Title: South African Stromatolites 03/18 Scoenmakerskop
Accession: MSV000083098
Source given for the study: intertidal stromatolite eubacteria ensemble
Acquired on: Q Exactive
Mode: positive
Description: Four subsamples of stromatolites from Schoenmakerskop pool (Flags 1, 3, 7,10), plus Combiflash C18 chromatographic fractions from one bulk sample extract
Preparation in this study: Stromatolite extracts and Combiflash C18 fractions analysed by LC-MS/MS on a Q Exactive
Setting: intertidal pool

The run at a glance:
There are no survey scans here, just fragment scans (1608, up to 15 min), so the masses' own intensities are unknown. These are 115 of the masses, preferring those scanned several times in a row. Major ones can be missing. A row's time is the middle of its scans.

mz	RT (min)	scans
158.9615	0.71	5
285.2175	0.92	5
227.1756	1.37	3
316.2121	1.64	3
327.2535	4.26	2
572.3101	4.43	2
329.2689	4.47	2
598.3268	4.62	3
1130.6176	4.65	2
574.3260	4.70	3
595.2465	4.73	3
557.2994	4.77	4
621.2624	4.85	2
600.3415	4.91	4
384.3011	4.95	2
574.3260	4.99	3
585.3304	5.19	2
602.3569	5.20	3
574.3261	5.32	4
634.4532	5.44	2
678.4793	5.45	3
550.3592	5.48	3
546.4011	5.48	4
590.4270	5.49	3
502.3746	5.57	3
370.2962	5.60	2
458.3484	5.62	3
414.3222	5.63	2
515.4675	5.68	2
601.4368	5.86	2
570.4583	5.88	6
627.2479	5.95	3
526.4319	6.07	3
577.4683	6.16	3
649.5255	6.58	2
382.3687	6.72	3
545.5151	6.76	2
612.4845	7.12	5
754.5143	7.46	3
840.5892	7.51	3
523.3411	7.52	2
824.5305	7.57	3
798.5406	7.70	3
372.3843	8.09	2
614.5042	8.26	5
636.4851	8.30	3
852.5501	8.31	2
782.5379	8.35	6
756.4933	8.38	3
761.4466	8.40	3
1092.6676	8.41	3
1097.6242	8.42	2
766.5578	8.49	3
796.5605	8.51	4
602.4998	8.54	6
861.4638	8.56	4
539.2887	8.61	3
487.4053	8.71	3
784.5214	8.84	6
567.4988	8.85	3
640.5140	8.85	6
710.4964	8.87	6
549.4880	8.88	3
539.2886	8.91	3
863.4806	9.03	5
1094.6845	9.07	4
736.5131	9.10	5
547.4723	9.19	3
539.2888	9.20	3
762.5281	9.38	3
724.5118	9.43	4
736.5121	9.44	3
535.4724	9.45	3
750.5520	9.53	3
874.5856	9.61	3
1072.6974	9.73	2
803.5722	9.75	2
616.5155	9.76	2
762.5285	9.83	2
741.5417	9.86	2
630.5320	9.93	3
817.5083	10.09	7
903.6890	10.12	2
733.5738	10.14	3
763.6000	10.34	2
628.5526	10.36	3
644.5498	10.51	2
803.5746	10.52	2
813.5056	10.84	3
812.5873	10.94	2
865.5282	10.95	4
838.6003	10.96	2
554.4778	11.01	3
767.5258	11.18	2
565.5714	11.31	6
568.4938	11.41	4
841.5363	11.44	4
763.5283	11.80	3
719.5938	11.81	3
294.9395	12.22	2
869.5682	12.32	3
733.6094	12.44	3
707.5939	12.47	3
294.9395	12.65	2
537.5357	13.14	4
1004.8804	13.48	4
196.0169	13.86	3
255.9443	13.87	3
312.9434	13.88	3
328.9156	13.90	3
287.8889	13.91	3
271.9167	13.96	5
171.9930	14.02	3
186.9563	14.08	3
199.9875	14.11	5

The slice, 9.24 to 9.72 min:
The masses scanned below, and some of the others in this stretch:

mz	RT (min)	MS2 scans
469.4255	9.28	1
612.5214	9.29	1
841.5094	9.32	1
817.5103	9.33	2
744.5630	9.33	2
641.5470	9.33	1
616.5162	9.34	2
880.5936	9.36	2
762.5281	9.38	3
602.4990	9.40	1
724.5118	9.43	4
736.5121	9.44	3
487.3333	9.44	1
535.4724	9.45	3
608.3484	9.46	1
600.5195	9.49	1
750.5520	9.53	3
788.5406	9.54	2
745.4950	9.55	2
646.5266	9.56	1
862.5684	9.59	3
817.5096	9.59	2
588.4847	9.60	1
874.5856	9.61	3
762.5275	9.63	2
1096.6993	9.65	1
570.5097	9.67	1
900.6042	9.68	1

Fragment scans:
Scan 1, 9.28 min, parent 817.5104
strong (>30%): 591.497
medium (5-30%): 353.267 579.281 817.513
Tentatively the lipid SQDG 32:0 (C41H78O12S, [M+Na]+).
Annotated peaks:
- 353.267 = C19H38NaO4+
- 579.281 = C25H48NaO11S+
- 817.513 = C41H78NaO12S+ precursor

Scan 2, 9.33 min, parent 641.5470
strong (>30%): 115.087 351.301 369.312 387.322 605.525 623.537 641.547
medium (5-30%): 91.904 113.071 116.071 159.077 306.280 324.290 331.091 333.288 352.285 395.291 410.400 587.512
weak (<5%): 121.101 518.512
C37H73N2O6+; most likely C37H72N2O6 as [M+H]+. No structure assigned.
Annotated peaks:
- 113.071 = C5H9N2O+
- 115.087 = C5H11N2O+
- 116.071 = C5H10NO2+
- 121.101 = C9H13+
- 159.077 = C6H11N2O3+
- 306.280 = C20H36NO+
- 324.290 = C20H38NO2+
- 351.301 = C21H39N2O2+
- 352.285 = C21H38NO3+
- 369.312 = C21H41N2O3+
- 387.322 = C21H43N2O4+
- 410.400 = C26H52NO2+
- 605.525 = C37H69N2O4+ loss of 2 H2O
- 623.537 = C37H71N2O5+ loss of H2O
- 641.547 = C37H73N2O6+ precursor
Chance of each structure for C37H72N2O6 [M+H]+:
- CCCCCCCCCCCCCC(O)CC(=O)OC(CCCCCCCCCCCCC)CC(=O)NC(CCCN)C(=O)O (in silico), p=0.09
- CC(C)CCCCCCCCCCC(O)CC(=O)OC(CCCCCCCCCCC(C)C)CC(=O)NC(CCCN)C(=O)O (in silico), p=0.04
- something else, p=0.87

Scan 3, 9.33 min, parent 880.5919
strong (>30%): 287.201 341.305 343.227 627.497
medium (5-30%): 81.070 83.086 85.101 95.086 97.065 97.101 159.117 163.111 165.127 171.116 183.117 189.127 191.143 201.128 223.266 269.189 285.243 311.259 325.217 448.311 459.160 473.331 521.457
C45H87NO13P+; most likely C45H83O13P as [M+NH4]+. No structure assigned.
Annotated peaks:
- 81.070 = C6H9+
- 83.086 = C6H11+
- 85.101 = C6H13+
- 95.086 = C7H11+
- 97.065 = C6H9O+
- 97.101 = C7H13+
- 159.117 = C12H15+
- 163.111 = C11H15O+
- 165.127 = C11H17O+
- 171.116 = C13H15+
- 183.117 = C14H15+
- 189.127 = C13H17O+
- 191.143 = C13H19O+
- 201.128 = C14H17O+
- 269.189 = C12H30O4P+
- 285.243 = C17H33O3+
- 287.201 = C19H27O2+
- 311.259 = C19H35O3+
- 325.217 = C22H29O2+
- 341.305 = C21H41O3+
- 343.227 = C22H31O3+
- 521.457 = C33H61O4+
- 627.497 = C33H72O8P+

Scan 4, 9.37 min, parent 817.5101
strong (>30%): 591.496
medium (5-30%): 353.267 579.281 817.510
Tentatively the lipid SQDG 32:0 (C41H78O12S, [M+Na]+).
Annotated peaks:
- 353.267 = C19H38NaO4+
- 579.281 = C25H48NaO11S+
- 817.510 = C41H78NaO12S+ precursor

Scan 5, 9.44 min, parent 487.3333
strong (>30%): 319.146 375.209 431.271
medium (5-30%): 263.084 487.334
C30H48O3P+; most likely C30H47O3P as [M+H]+. No structure assigned. Class: Benzene and substituted derivatives.
Annotated peaks:
- 263.084 = C14H16O3P+
- 319.146 = C18H24O3P+
- 375.209 = C22H32O3P+
- 431.271 = C26H40O3P+ loss of C4H8
- 487.334 = C30H48O3P+ precursor
Chance of each structure for C30H47O3P [M+H]+:
- CCP(=O)(Oc1ccc(C(C)(C)C)cc1C(C)(C)C)Oc1ccc(C(C)(C)C)cc1C(C)(C)C (in silico), p=0.08
- bis(2,4-ditert-butyl-6-methylphenyl) hydrogen phosphite, Cc1cc(C(C)(C)C)cc(C(C)(C)C)c1OP(O)Oc1c(C)cc(C(C)(C)C)cc1C(C)(C)C, p=0.06
- bis(2,4-ditert-butylphenyl) ethyl phosphite, CCOP(Oc1ccc(C(C)(C)C)cc1C(C)(C)C)Oc1ccc(C(C)(C)C)cc1C(C)(C)C, p=0.04
- bis(2,6-ditert-butyl-4-methylphenyl) hydrogen phosphite, Cc1cc(C(C)(C)C)c(OP(O)Oc2c(C(C)(C)C)cc(C)cc2C(C)(C)C)c(C(C)(C)C)c1, p=0.04
- something else, p=0.78

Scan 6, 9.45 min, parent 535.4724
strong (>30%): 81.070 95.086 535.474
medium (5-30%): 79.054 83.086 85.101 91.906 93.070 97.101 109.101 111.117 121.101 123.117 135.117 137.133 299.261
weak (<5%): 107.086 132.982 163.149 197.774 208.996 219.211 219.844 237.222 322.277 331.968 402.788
Ion formula probably C34H63O4+.
Annotated peaks:
- 79.054 = C6H7+
- 81.070 = C6H9+
- 83.086 = C6H11+
- 85.101 = C6H13+
- 93.070 = C7H9+
- 95.086 = C7H11+
- 97.101 = C7H13+
- 107.086 = C8H11+
- 109.101 = C8H13+
- 111.117 = C8H15+
- 121.101 = C9H13+
- 123.117 = C9H15+
- 135.117 = C10H15+
- 137.133 = C10H17+
- 163.149 = C12H19+
- 219.211 = C16H27+
- 237.222 = C16H29O+
- 535.474 = C34H63O4+ precursor

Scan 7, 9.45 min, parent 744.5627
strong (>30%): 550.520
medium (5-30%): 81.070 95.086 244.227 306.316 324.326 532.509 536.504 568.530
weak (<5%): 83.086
C41H78NO10+; most likely C41H77NO10 as [M+H]+. No structure assigned.
Annotated peaks:
- 81.070 = C6H9+
- 83.086 = C6H11+
- 95.086 = C7H11+
- 244.227 = C14H30NO2+
- 306.316 = C21H40N+
- 324.326 = C21H42NO+
- 532.509 = C35H66NO2+
- 536.504 = C34H66NO3+
- 550.520 = C35H68NO3+
- 568.530 = C35H70NO4+

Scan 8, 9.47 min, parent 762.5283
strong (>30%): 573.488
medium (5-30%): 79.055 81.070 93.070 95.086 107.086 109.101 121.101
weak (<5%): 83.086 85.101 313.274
PG 34:3, C40H73O10P, [M+NH4]+; phosphatidylglycerol (or its isomer BMP) by its class-specific fragments.
Annotated peaks:
- 79.055 = C6H7+
- 81.070 = C6H9+
- 83.086 = C6H11+
- 85.101 = C6H13+
- 93.070 = C7H9+
- 95.086 = C7H11+
- 107.086 = C8H11+
- 109.101 = C8H13+
- 121.101 = C9H13+
- 313.274 = C19H37O3+
- 573.488 = C37H65O4+

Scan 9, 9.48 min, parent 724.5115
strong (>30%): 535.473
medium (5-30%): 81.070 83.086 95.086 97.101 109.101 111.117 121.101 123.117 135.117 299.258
Level 3: PG 31:1 | C37H71O10P | [M+NH4]+.
Annotated peaks:
- 81.070 = C6H9+
- 83.086 = C6H11+
- 95.086 = C7H11+
- 97.101 = C7H13+
- 109.101 = C8H13+
- 111.117 = C8H15+
- 121.101 = C9H13+
- 123.117 = C9H15+
- 135.117 = C10H15+
- 299.258 = C18H35O3+
- 535.473 = C34H63O4+

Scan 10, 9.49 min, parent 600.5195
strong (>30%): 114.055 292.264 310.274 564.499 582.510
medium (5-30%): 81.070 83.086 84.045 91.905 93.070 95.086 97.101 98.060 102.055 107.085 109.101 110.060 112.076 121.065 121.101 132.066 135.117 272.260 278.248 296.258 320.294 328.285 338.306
Tentatively the lipid Cer 35:1;O5 (C35H69NO6, [M+H]+).
Annotated peaks:
- 81.070 = C6H9+
- 83.086 = C6H11+
- 84.045 = C4H6NO+
- 93.070 = C7H9+
- 95.086 = C7H11+
- 97.101 = C7H13+
- 98.060 = C5H8NO+
- 102.055 = C4H8NO2+
- 107.085 = C8H11+
- 109.101 = C8H13+
- 110.060 = C6H8NO+
- 112.076 = C6H10NO+
- 114.055 = C5H8NO2+
- 121.065 = C8H9O+
- 121.101 = C9H13+
- 132.066 = C5H10NO3+
- 135.117 = C10H15+
- 272.260 = C16H34NO2+
- 278.248 = C18H32NO+
- 292.264 = C19H34NO+
- 296.258 = C18H34NO2+
- 310.274 = C19H36NO2+
- 328.285 = C19H38NO3+
- 338.306 = C21H40NO2+
- 564.499 = C35H66NO4+ loss of 2 H2O
- 582.510 = C35H68NO5+ loss of H2O

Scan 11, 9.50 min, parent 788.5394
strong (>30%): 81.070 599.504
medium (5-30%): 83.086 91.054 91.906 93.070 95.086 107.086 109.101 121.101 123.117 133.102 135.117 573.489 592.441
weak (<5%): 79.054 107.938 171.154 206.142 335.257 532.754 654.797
C42H79NO10P+; most likely C42H75O10P as [M+NH4]+. No structure assigned.
Annotated peaks:
- 79.054 = C6H7+
- 81.070 = C6H9+
- 83.086 = C6H11+
- 91.054 = C7H7+
- 93.070 = C7H9+
- 95.086 = C7H11+
- 107.086 = C8H11+
- 109.101 = C8H13+
- 121.101 = C9H13+
- 123.117 = C9H15+
- 133.102 = C10H13+
- 135.117 = C10H15+
- 573.489 = C37H65O4+
- 599.504 = C39H67O4+

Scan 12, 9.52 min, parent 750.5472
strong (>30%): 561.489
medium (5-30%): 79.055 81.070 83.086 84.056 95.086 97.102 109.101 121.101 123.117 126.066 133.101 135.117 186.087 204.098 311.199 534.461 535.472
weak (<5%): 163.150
Ion formula probably C41H77NNaO9+. This ion alone may not settle the call.
Annotated peaks:
- 79.055 = C6H7+
- 81.070 = C6H9+
- 83.086 = C6H11+
- 95.086 = C7H11+
- 97.102 = C7H13+
- 109.101 = C8H13+
- 121.101 = C9H13+
- 123.117 = C9H15+
- 133.101 = C10H13+
- 135.117 = C10H15+
- 561.489 = C36H65O4+

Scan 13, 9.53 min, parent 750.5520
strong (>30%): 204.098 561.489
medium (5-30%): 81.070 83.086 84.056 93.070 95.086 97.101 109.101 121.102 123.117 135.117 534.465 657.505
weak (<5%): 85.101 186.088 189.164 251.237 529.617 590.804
Ion formula probably C41H77NNaO9+. This ion alone may not settle the call.
Annotated peaks:
- 81.070 = C6H9+
- 83.086 = C6H11+
- 85.101 = C6H13+
- 93.070 = C7H9+
- 95.086 = C7H11+
- 97.101 = C7H13+
- 109.101 = C8H13+
- 121.102 = C9H13+
- 123.117 = C9H15+
- 135.117 = C10H15+
- 189.164 = C14H21+
- 251.237 = C17H31O+
- 561.489 = C36H65O4+
- 657.505 = C39H70NaO6+ loss of C2H7NO3

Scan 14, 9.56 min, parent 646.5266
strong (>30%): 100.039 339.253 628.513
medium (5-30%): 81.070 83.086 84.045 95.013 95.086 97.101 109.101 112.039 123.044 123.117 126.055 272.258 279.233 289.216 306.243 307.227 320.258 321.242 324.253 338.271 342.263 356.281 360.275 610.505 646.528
Ion formula probably C36H72NO8+.
Annotated peaks:
- 81.070 = C6H9+
- 83.086 = C6H11+
- 84.045 = C4H6NO+
- 95.013 = C5H3O2+
- 95.086 = C7H11+
- 97.101 = C7H13+
- 100.039 = C4H6NO2+
- 109.101 = C8H13+
- 112.039 = C5H6NO2+
- 123.044 = C7H7O2+
- 123.117 = C9H15+
- 126.055 = C6H8NO2+
- 272.258 = C16H34NO2+
- 279.233 = C18H31O2+
- 289.216 = C19H29O2+
- 306.243 = C19H32NO2+
- 307.227 = C19H31O3+
- 320.258 = C20H34NO2+
- 321.242 = C20H33O3+
- 324.253 = C19H34NO3+
- 338.271 = C20H36NO3+
- 339.253 = C20H35O4+
- 342.263 = C19H36NO4+
- 356.281 = C20H38NO4+
- 360.275 = C19H38NO5+
- 610.505 = C36H68NO6+ loss of 2 H2O
- 646.528 = C36H72NO8+ precursor

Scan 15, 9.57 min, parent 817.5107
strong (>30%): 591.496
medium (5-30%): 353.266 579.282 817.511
Tentatively the lipid SQDG 32:0 (C41H78O12S, [M+Na]+).
Annotated peaks:
- 353.266 = C19H38NaO4+
- 817.511 = C41H78NaO12S+ precursor

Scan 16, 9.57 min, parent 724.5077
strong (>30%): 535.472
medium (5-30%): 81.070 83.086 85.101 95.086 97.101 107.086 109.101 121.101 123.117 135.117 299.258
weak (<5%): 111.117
Fragments with one fitting formula: 135.117 C10H15+, 123.117 C9H15+, 121.101 C9H13+, 109.101 C8H13+, 107.086 C8H11+, 97.101 C7H13+, 95.086 C7H11+, 85.101 C6H13+, 83.086 C6H11+, 81.070 C6H9+. No formula scored well. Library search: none.

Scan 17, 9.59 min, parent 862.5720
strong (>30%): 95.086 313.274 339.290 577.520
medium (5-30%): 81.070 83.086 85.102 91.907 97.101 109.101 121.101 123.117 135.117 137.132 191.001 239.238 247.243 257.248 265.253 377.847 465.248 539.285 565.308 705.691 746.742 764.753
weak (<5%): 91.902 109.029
Fragments with one fitting formula: 137.132 C10H17+, 135.117 C10H15+, 123.117 C9H15+, 121.101 C9H13+, 109.101 C8H13+, 97.101 C7H13+, 95.086 C7H11+, 85.102 C6H13+, 83.086 C6H11+, 81.070 C6H9+. No formula scored well. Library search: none.

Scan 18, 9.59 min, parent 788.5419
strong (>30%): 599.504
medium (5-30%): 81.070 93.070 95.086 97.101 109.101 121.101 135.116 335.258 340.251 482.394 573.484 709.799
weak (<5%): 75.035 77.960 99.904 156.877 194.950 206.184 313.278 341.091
Fragments are those of a phosphatidylglycerol (or its isomer BMP). Mass fits PG 36:4, C42H75O10P, as [M+NH4]+.
Annotated peaks:
- 81.070 = C6H9+
- 93.070 = C7H9+
- 95.086 = C7H11+
- 97.101 = C7H13+
- 109.101 = C8H13+
- 121.101 = C9H13+
- 135.116 = C10H15+
- 335.258 = C21H35O3+
- 599.504 = C39H67O4+

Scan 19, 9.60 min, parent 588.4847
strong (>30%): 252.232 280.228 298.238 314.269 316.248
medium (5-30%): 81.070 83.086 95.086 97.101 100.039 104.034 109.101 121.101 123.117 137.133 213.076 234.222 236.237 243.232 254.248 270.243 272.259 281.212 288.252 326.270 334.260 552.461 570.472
C33H66NO7+; most likely C33H65NO7 as [M+H]+. No structure assigned.
Annotated peaks:
- 81.070 = C6H9+
- 83.086 = C6H11+
- 95.086 = C7H11+
- 97.101 = C7H13+
- 100.039 = C4H6NO2+
- 104.034 = C3H6NO3+
- 109.101 = C8H13+
- 121.101 = C9H13+
- 123.117 = C9H15+
- 137.133 = C10H17+
- 213.076 = C10H13O5+
- 234.222 = C16H28N+
- 236.237 = C16H30N+
- 243.232 = C15H31O2+
- 252.232 = C16H30NO+
- 254.248 = C16H32NO+
- 270.243 = C16H32NO2+
- 272.259 = C16H34NO2+
- 280.228 = C17H30NO2+
- 281.212 = C17H29O3+
- 298.238 = C17H32NO3+
- 314.269 = C18H36NO3+
- 316.248 = C17H34NO4+
- 326.270 = C19H36NO3+
- 334.260 = C17H36NO5+
- 552.461 = C33H62NO5+ loss of 2 H2O
- 570.472 = C33H64NO6+ loss of H2O

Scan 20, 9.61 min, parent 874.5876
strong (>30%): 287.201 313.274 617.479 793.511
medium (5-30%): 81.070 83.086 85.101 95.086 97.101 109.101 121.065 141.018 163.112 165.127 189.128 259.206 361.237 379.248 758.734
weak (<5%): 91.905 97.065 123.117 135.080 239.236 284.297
Fragments with one fitting formula: 163.112 C11H15O+, 121.065 C8H9O+, 109.101 C8H13+, 97.101 C7H13+, 95.086 C7H11+, 85.101 C6H13+, 83.086 C6H11+, 81.070 C6H9+. No formula scored well. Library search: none.

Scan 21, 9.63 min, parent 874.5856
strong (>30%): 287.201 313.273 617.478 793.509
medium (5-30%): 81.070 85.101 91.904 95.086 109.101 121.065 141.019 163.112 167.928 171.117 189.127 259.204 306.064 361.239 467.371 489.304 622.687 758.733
Fragments with one fitting formula: 171.117 C13H15+, 163.112 C11H15O+, 141.019 C6H5O4+, 121.065 C8H9O+, 109.101 C8H13+, 95.086 C7H11+, 85.101 C6H13+, 81.070 C6H9+. No formula scored well. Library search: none.

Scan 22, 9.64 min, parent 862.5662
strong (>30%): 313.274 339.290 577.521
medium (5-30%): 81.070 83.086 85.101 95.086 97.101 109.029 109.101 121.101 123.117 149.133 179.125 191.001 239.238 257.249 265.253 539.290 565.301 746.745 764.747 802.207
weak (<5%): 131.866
Fragments with one fitting formula: 149.133 C11H17+, 123.117 C9H15+, 121.101 C9H13+, 109.101 C8H13+, 109.029 C6H5O2+, 97.101 C7H13+, 95.086 C7H11+, 85.101 C6H13+, 83.086 C6H11+, 81.070 C6H9+. No formula scored well. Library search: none.

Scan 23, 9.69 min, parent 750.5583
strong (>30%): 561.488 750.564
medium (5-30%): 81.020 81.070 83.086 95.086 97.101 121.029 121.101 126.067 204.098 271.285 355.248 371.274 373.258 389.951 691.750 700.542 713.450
Fragments with one fitting formula: 121.101 C9H13+, 97.101 C7H13+, 95.086 C7H11+, 83.086 C6H11+, 81.070 C6H9+. No formula scored well. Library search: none.

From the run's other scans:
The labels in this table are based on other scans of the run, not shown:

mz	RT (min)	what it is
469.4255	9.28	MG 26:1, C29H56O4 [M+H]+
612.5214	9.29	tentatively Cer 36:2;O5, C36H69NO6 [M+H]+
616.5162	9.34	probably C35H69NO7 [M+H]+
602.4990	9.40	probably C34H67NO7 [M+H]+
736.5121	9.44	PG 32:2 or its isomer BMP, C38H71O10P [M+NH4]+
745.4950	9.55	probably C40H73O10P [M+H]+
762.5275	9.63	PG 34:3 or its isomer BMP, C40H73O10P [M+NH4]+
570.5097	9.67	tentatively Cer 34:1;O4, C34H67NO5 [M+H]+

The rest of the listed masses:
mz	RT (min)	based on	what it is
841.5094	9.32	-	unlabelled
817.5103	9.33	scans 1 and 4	tentatively SQDG 32:0, C41H78O12S [M+Na]+
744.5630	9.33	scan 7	probably C41H77NO10 [M+H]+
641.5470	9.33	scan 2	probably C37H72N2O6 [M+H]+
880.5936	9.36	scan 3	probably C45H83O13P [M+NH4]+
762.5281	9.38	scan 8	PG 34:3 or its isomer BMP, C40H73O10P [M+NH4]+
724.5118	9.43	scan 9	PG 31:1 or its isomer BMP, C37H71O10P [M+NH4]+
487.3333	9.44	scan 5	probably C30H47O3P [M+H]+
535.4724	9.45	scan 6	tentatively C34H63O4+
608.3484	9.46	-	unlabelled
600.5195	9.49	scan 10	tentatively Cer 35:1;O5, C35H69NO6 [M+H]+
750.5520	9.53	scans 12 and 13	tentatively C41H77NNaO9+
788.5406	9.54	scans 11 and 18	PG 36:4 or its isomer BMP, C42H75O10P [M+NH4]+
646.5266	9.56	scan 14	tentatively C36H72NO8+
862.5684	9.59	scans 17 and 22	unlabelled
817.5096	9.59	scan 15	tentatively SQDG 32:0, C41H78O12S [M+Na]+
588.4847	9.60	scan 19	probably C33H65NO7 [M+H]+
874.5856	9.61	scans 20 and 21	unlabelled
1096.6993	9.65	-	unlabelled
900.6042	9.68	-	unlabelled